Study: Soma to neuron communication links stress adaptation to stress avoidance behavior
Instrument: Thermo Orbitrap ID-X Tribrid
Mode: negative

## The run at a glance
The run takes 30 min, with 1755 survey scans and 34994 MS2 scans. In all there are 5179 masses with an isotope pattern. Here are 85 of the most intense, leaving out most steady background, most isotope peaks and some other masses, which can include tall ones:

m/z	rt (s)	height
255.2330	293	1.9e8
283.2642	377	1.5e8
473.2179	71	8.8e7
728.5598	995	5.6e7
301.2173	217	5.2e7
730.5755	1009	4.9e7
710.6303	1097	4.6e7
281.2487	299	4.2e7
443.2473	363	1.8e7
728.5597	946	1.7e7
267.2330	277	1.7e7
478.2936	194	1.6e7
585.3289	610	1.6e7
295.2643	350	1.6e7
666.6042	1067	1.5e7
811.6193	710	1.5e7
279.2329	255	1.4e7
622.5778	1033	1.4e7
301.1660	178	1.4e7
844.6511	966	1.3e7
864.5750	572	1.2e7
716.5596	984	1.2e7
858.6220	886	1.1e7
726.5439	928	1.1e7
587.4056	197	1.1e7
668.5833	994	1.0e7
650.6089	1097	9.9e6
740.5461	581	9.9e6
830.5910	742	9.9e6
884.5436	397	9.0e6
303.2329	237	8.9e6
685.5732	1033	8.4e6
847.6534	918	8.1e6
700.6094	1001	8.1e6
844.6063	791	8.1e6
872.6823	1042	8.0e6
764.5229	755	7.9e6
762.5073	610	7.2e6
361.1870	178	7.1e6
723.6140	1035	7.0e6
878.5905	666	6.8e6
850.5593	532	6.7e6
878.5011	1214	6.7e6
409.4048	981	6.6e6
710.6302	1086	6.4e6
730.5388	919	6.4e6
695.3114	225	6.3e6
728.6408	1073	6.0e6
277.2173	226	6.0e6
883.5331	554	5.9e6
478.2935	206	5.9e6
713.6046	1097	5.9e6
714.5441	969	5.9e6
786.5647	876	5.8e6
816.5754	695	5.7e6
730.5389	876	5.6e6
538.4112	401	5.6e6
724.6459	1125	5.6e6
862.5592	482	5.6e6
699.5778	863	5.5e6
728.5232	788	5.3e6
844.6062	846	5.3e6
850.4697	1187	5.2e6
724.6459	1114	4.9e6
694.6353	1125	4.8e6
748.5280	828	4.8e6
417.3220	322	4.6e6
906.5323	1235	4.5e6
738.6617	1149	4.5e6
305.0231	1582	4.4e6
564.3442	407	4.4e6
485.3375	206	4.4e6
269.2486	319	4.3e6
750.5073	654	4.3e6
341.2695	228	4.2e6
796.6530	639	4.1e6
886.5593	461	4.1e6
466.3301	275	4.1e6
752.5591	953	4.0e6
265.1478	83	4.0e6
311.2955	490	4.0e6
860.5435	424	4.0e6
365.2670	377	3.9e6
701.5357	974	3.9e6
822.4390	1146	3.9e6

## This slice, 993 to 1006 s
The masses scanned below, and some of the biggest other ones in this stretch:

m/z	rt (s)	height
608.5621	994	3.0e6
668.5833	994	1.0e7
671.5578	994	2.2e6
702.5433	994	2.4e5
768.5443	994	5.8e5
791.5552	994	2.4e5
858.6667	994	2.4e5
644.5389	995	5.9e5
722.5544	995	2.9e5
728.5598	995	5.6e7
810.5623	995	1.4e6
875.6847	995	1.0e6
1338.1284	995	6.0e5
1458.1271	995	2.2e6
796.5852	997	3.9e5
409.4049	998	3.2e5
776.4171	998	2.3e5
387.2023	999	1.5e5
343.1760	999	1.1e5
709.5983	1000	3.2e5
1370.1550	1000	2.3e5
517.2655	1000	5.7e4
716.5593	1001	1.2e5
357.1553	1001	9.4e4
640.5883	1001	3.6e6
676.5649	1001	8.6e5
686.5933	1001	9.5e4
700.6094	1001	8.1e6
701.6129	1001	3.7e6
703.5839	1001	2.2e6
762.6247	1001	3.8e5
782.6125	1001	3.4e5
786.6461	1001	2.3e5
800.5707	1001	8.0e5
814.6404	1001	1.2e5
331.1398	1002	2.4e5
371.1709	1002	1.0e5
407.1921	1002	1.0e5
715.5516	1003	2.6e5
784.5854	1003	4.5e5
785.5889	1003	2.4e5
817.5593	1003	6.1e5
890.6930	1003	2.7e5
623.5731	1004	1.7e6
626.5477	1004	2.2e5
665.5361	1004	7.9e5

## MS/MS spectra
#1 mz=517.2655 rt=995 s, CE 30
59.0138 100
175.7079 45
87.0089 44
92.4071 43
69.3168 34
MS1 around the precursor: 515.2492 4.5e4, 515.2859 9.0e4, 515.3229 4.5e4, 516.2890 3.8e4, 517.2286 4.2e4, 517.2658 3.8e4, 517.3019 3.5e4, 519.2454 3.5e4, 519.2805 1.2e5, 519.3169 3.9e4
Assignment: Best ion formula, uncertain: C25H41O11-. This ion alone may not settle the call. Estimated probability 0.83. The spectrum may be mixed.
Annotated peaks:
59.0138 C2H3O2-
87.0089 C3H3O3-

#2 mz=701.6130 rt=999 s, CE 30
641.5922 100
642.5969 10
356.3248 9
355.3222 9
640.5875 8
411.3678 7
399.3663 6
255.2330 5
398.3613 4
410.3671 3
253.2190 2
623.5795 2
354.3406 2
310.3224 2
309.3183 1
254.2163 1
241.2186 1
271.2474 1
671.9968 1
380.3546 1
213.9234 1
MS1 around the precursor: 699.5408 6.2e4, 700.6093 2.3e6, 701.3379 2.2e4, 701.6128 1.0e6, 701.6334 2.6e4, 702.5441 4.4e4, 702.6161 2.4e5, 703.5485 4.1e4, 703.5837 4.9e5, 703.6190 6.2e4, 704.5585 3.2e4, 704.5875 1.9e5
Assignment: Ion formula C41H82NO7-; adduct and structure open. The selected precursor is its M+1 isotope peak.

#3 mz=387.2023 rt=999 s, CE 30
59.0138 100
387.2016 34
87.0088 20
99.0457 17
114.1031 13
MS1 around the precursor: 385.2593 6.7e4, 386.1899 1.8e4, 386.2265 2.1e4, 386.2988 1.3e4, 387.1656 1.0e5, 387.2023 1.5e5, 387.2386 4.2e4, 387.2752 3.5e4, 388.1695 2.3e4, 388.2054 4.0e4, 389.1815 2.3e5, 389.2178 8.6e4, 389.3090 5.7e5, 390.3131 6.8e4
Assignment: Ion formula C19H31O8-; adduct and structure open. Estimated probability 0.99.
Annotated peaks:
59.0138 C2H3O2-
87.0088 C3H3O3-
99.0457 C5H7O2-
387.2016 precursor

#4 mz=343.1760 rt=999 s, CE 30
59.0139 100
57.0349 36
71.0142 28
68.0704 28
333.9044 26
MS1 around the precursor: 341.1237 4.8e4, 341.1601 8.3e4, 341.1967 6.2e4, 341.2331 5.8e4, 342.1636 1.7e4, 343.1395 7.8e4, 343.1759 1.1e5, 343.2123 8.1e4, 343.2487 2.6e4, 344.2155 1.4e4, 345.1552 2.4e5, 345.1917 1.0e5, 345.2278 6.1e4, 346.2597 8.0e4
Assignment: Ion formula C17H27O7-; adduct and structure open. Estimated probability 0.99.
Annotated peaks:
57.0349 C3H5O-
59.0139 C2H3O2-
71.0142 C3H3O2-

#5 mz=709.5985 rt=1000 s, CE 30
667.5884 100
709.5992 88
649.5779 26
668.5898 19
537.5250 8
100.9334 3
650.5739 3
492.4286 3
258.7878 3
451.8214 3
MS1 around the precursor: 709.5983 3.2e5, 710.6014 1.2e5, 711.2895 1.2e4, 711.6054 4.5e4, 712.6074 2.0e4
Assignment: Ion formula C43H81O7-; adduct and structure open. Estimated probability 0.98.
Annotated peaks:
537.5250 C35H69O3-
649.5779 C41H77O5- (C2H4O2 lost)
667.5884 C41H79O6- (C2H2O lost)
709.5992 precursor

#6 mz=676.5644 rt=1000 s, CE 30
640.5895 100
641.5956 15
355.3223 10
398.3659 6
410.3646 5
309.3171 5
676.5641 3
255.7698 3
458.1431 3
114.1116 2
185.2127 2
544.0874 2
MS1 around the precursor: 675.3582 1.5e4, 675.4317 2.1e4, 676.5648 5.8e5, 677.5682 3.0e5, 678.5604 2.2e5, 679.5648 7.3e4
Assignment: [M+Cl]- of Cer 39:0;O4, C39H79NO5. Estimated probability 0.92.
Annotated peaks:
309.3171 C21H41O-
355.3223 C22H43O3-
640.5895 C39H78NO5- (HCl lost)
676.5641 precursor

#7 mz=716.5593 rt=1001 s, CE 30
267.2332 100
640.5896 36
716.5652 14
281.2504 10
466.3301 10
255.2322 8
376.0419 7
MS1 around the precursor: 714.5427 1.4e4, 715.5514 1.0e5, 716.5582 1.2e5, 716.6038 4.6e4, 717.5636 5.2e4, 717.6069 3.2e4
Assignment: Ion formula C40H79NO7P-; adduct and structure open. Estimated probability 0.97.
Annotated peaks:
255.2322 C16H31O2-
267.2332 C17H31O2-
466.3301 C23H49NO6P-
716.5652 precursor

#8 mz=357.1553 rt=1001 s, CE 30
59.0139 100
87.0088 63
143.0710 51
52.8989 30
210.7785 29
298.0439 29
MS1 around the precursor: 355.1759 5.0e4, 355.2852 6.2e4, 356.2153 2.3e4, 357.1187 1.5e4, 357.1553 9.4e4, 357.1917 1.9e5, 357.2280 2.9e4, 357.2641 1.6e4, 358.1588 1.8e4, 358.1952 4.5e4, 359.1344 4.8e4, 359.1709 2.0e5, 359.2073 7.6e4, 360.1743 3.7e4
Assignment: Ion formula C17H25O8-; adduct and structure open. Estimated probability 0.96.
Annotated peaks:
59.0139 C2H3O2-
87.0088 C3H3O3-
143.0710 C7H11O3-

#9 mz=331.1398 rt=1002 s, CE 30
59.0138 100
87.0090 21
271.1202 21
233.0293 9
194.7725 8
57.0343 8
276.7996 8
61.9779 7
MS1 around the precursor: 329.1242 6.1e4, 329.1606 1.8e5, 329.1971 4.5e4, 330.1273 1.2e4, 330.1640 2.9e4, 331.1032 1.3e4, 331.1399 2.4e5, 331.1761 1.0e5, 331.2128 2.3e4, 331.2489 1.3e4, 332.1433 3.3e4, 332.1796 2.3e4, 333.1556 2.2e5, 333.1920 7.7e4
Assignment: Ion formula C15H23O8-; adduct and structure open. Estimated probability 0.99.
Annotated peaks:
57.0343 C3H5O-
59.0138 C2H3O2-
87.0090 C3H3O3-

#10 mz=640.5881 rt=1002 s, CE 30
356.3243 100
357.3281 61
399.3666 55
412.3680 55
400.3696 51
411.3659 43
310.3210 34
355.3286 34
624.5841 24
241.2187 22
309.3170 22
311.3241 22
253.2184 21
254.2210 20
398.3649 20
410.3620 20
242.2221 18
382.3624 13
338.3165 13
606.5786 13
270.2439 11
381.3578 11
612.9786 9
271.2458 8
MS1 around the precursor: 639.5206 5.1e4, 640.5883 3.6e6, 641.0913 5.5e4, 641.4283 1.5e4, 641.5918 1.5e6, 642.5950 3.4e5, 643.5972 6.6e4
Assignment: Comes out with scan 6, and the two masses fit one molecule, C39H79NO5, as [M+Cl]- there and [M-H]- here. That would make the ion C39H78NO5-.

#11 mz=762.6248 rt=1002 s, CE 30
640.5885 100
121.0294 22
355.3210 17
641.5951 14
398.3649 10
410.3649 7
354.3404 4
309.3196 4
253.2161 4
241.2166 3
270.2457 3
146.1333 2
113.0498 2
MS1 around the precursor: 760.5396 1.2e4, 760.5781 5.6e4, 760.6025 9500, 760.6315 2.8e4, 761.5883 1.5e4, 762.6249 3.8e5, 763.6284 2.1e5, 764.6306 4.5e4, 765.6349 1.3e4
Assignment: Best ion formula, uncertain: C46H84NO7-. Estimated probability 0.62.
Annotated peaks:
121.0294 C7H5O2-
355.3210 C22H43O3-
398.3649 C24H48NO3-
410.3649 C25H48NO3-
640.5885 C39H78NO5-

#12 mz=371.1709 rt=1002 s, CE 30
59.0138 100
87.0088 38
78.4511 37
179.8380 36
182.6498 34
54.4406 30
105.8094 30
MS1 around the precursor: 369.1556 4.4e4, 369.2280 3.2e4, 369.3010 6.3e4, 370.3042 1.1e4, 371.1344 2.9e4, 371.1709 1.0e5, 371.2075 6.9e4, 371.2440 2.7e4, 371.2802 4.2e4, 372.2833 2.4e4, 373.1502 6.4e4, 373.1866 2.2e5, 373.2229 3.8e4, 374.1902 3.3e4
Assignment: Best ion formula, uncertain: C18H27O8-. Much of the strong signal is not assigned to this ion. The spectrum may be mixed.

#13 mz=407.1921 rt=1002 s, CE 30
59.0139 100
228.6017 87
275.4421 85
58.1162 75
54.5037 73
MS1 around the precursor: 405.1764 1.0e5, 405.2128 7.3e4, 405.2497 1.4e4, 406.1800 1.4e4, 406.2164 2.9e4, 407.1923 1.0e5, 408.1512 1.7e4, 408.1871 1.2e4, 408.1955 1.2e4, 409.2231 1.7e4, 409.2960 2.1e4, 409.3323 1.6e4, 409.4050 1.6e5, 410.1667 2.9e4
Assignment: Best ion formula, uncertain: C18H31O10-. A better scan would help confirm this. Much of the strong signal is not assigned to this ion.

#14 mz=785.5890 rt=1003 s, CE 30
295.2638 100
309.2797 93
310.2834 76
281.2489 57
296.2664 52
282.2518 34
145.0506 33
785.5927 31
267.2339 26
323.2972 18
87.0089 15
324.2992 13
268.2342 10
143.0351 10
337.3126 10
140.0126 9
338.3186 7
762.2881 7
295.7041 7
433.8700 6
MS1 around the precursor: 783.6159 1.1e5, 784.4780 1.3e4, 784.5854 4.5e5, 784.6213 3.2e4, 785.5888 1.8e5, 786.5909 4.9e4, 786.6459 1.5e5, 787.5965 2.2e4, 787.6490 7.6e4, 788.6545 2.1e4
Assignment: [M-H]- of C44H84NO8P; a weak lead is PE-NMe(18:2(9Z,12Z)/20:0), CCCCCC=CCC=CCCCCCCCC(=O)OCC(COP(=O)(O)OCCNC)OC(=O)CCCCCCCCCCCCCCCCCCC or something close to it. The selected precursor is its M+1 isotope peak. Estimated probability 0.51.

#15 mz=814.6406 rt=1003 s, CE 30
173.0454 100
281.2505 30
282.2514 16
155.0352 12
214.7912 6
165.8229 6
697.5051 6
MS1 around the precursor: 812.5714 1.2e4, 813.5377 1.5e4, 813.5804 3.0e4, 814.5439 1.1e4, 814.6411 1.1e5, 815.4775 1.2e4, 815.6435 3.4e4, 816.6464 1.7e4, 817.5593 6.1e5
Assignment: Not annotated.

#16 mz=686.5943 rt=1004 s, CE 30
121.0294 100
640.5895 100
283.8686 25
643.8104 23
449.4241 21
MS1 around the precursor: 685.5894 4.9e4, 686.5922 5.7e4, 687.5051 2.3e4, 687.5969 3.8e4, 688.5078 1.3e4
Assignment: Elutes with scan 6, and together they fit one molecule, C39H79NO5, as [M+Cl]- there and [M+HCOO]- here. So this ion is probably C40H80NO7-.
Annotated peaks:
121.0294 C7H5O2-
640.5895 C39H78NO5- (CH2O2 lost)

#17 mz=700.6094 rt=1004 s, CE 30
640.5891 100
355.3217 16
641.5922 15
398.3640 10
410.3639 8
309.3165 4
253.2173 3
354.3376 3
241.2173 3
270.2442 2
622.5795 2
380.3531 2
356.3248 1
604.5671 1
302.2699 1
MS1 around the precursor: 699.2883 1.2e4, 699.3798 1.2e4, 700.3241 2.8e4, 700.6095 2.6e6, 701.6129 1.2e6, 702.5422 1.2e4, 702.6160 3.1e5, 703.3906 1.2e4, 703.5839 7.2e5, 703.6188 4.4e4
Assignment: [M+CH3COO]- of Cer 39:0;O4, C39H79NO5. Estimated probability 0.96.
Annotated peaks:
355.3217 C22H43O3-
398.3640 C24H48NO3-
410.3639 C25H48NO3-
640.5891 C39H78NO5- (C2H4O2 lost)

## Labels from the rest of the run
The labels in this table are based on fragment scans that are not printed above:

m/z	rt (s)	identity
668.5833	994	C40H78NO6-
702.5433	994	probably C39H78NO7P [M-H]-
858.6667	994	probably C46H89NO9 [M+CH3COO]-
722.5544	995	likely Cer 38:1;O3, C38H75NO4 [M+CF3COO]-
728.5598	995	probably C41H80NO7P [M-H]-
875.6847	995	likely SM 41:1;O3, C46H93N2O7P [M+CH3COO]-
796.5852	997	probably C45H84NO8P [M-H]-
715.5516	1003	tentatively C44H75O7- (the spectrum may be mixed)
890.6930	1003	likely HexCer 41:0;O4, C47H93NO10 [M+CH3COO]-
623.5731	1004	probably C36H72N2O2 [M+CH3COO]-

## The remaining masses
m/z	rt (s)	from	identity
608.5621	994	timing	probably [M-H]- of the molecule that gives 722.5544 (likely Cer 38:1;O3)
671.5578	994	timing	probably [M+NO3]- of the molecule that gives 722.5544 (likely Cer 38:1;O3)
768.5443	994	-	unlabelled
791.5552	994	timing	probably [M+NO3]- of the molecule that gives 728.5598 (C41H80NO7P)
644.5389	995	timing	probably [M+Cl]- of the molecule that gives 722.5544 (likely Cer 38:1;O3)
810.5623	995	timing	probably [M-H+CH3COONa]- of the molecule that gives 728.5598 (C41H80NO7P)
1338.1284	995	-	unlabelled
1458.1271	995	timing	probably [2M-H]- of the molecule that gives 728.5598 (C41H80NO7P)
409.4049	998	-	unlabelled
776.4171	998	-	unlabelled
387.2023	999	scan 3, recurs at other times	C19H31O8- (perhaps background, or a peak's tail)
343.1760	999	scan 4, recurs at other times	C17H27O7- (perhaps background, or a peak's tail)
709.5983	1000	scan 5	C43H81O7-
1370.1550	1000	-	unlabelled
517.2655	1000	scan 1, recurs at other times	tentatively C25H41O11- (the spectrum may be mixed) (perhaps background, or a peak's tail)
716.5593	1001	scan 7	C40H79NO7P-
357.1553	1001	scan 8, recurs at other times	C17H25O8- (perhaps background, or a peak's tail)
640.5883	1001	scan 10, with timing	probably [M-H]- of the molecule that gives 700.6094 (Cer 39:0;O4)
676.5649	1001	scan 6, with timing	probably [M+Cl]- of the molecule that gives 700.6094 (Cer 39:0;O4)
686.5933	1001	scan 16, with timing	probably [M+HCOO]- of the molecule that gives 700.6094 (Cer 39:0;O4)
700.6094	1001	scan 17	Cer 39:0;O4, C39H79NO5 [M+CH3COO]-
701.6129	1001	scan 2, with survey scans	probably an isotope peak of 700.6094
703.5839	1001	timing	probably [M+NO3]- of the molecule that gives 700.6094 (Cer 39:0;O4)
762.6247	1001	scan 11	tentatively C46H84NO7-
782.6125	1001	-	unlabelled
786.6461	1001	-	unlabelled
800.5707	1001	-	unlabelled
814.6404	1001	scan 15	unlabelled
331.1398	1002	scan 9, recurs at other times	C15H23O8- (perhaps background, or a peak's tail)
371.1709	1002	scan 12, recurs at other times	tentatively C18H27O8- (the spectrum may be mixed) (perhaps background, or a peak's tail)
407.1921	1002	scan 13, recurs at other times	tentatively C18H31O10- (the spectrum may be mixed) (perhaps background, or a peak's tail)
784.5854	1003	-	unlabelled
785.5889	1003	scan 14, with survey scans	probably an isotope peak of 784.5854
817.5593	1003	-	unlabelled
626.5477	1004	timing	probably [M+NO3]- of the molecule that gives 623.5731 (C36H72N2O2)
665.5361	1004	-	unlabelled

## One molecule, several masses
- At 995 s, 4 masses probably come from one molecule, likely Cer 38:1;O3 (C38H75NO4): 722.5544 [M+CF3COO]-, 608.5621 [M-H]-, 644.5389 [M+Cl]- and 671.5578 [M+NO3]-.
- At 995 s, 4 masses probably come from one molecule, C41H80NO7P: 728.5598 [M-H]-, 791.5552 [M+NO3]-, 810.5623 [M-H+CH3COONa]- and 1458.1271 [2M-H]-.
- At 1001 s, 5 masses probably come from one molecule, Cer 39:0;O4 (C39H79NO5): 700.6094 [M+CH3COO]-, 640.5883 [M-H]-, 686.5933 [M+HCOO]-, 676.5649 [M+Cl]- and 703.5839 [M+NO3]-.
- At 1004 s, 2 masses probably come from one molecule, C36H72N2O2: 623.5731 [M+CH3COO]- and 626.5477 [M+NO3]-.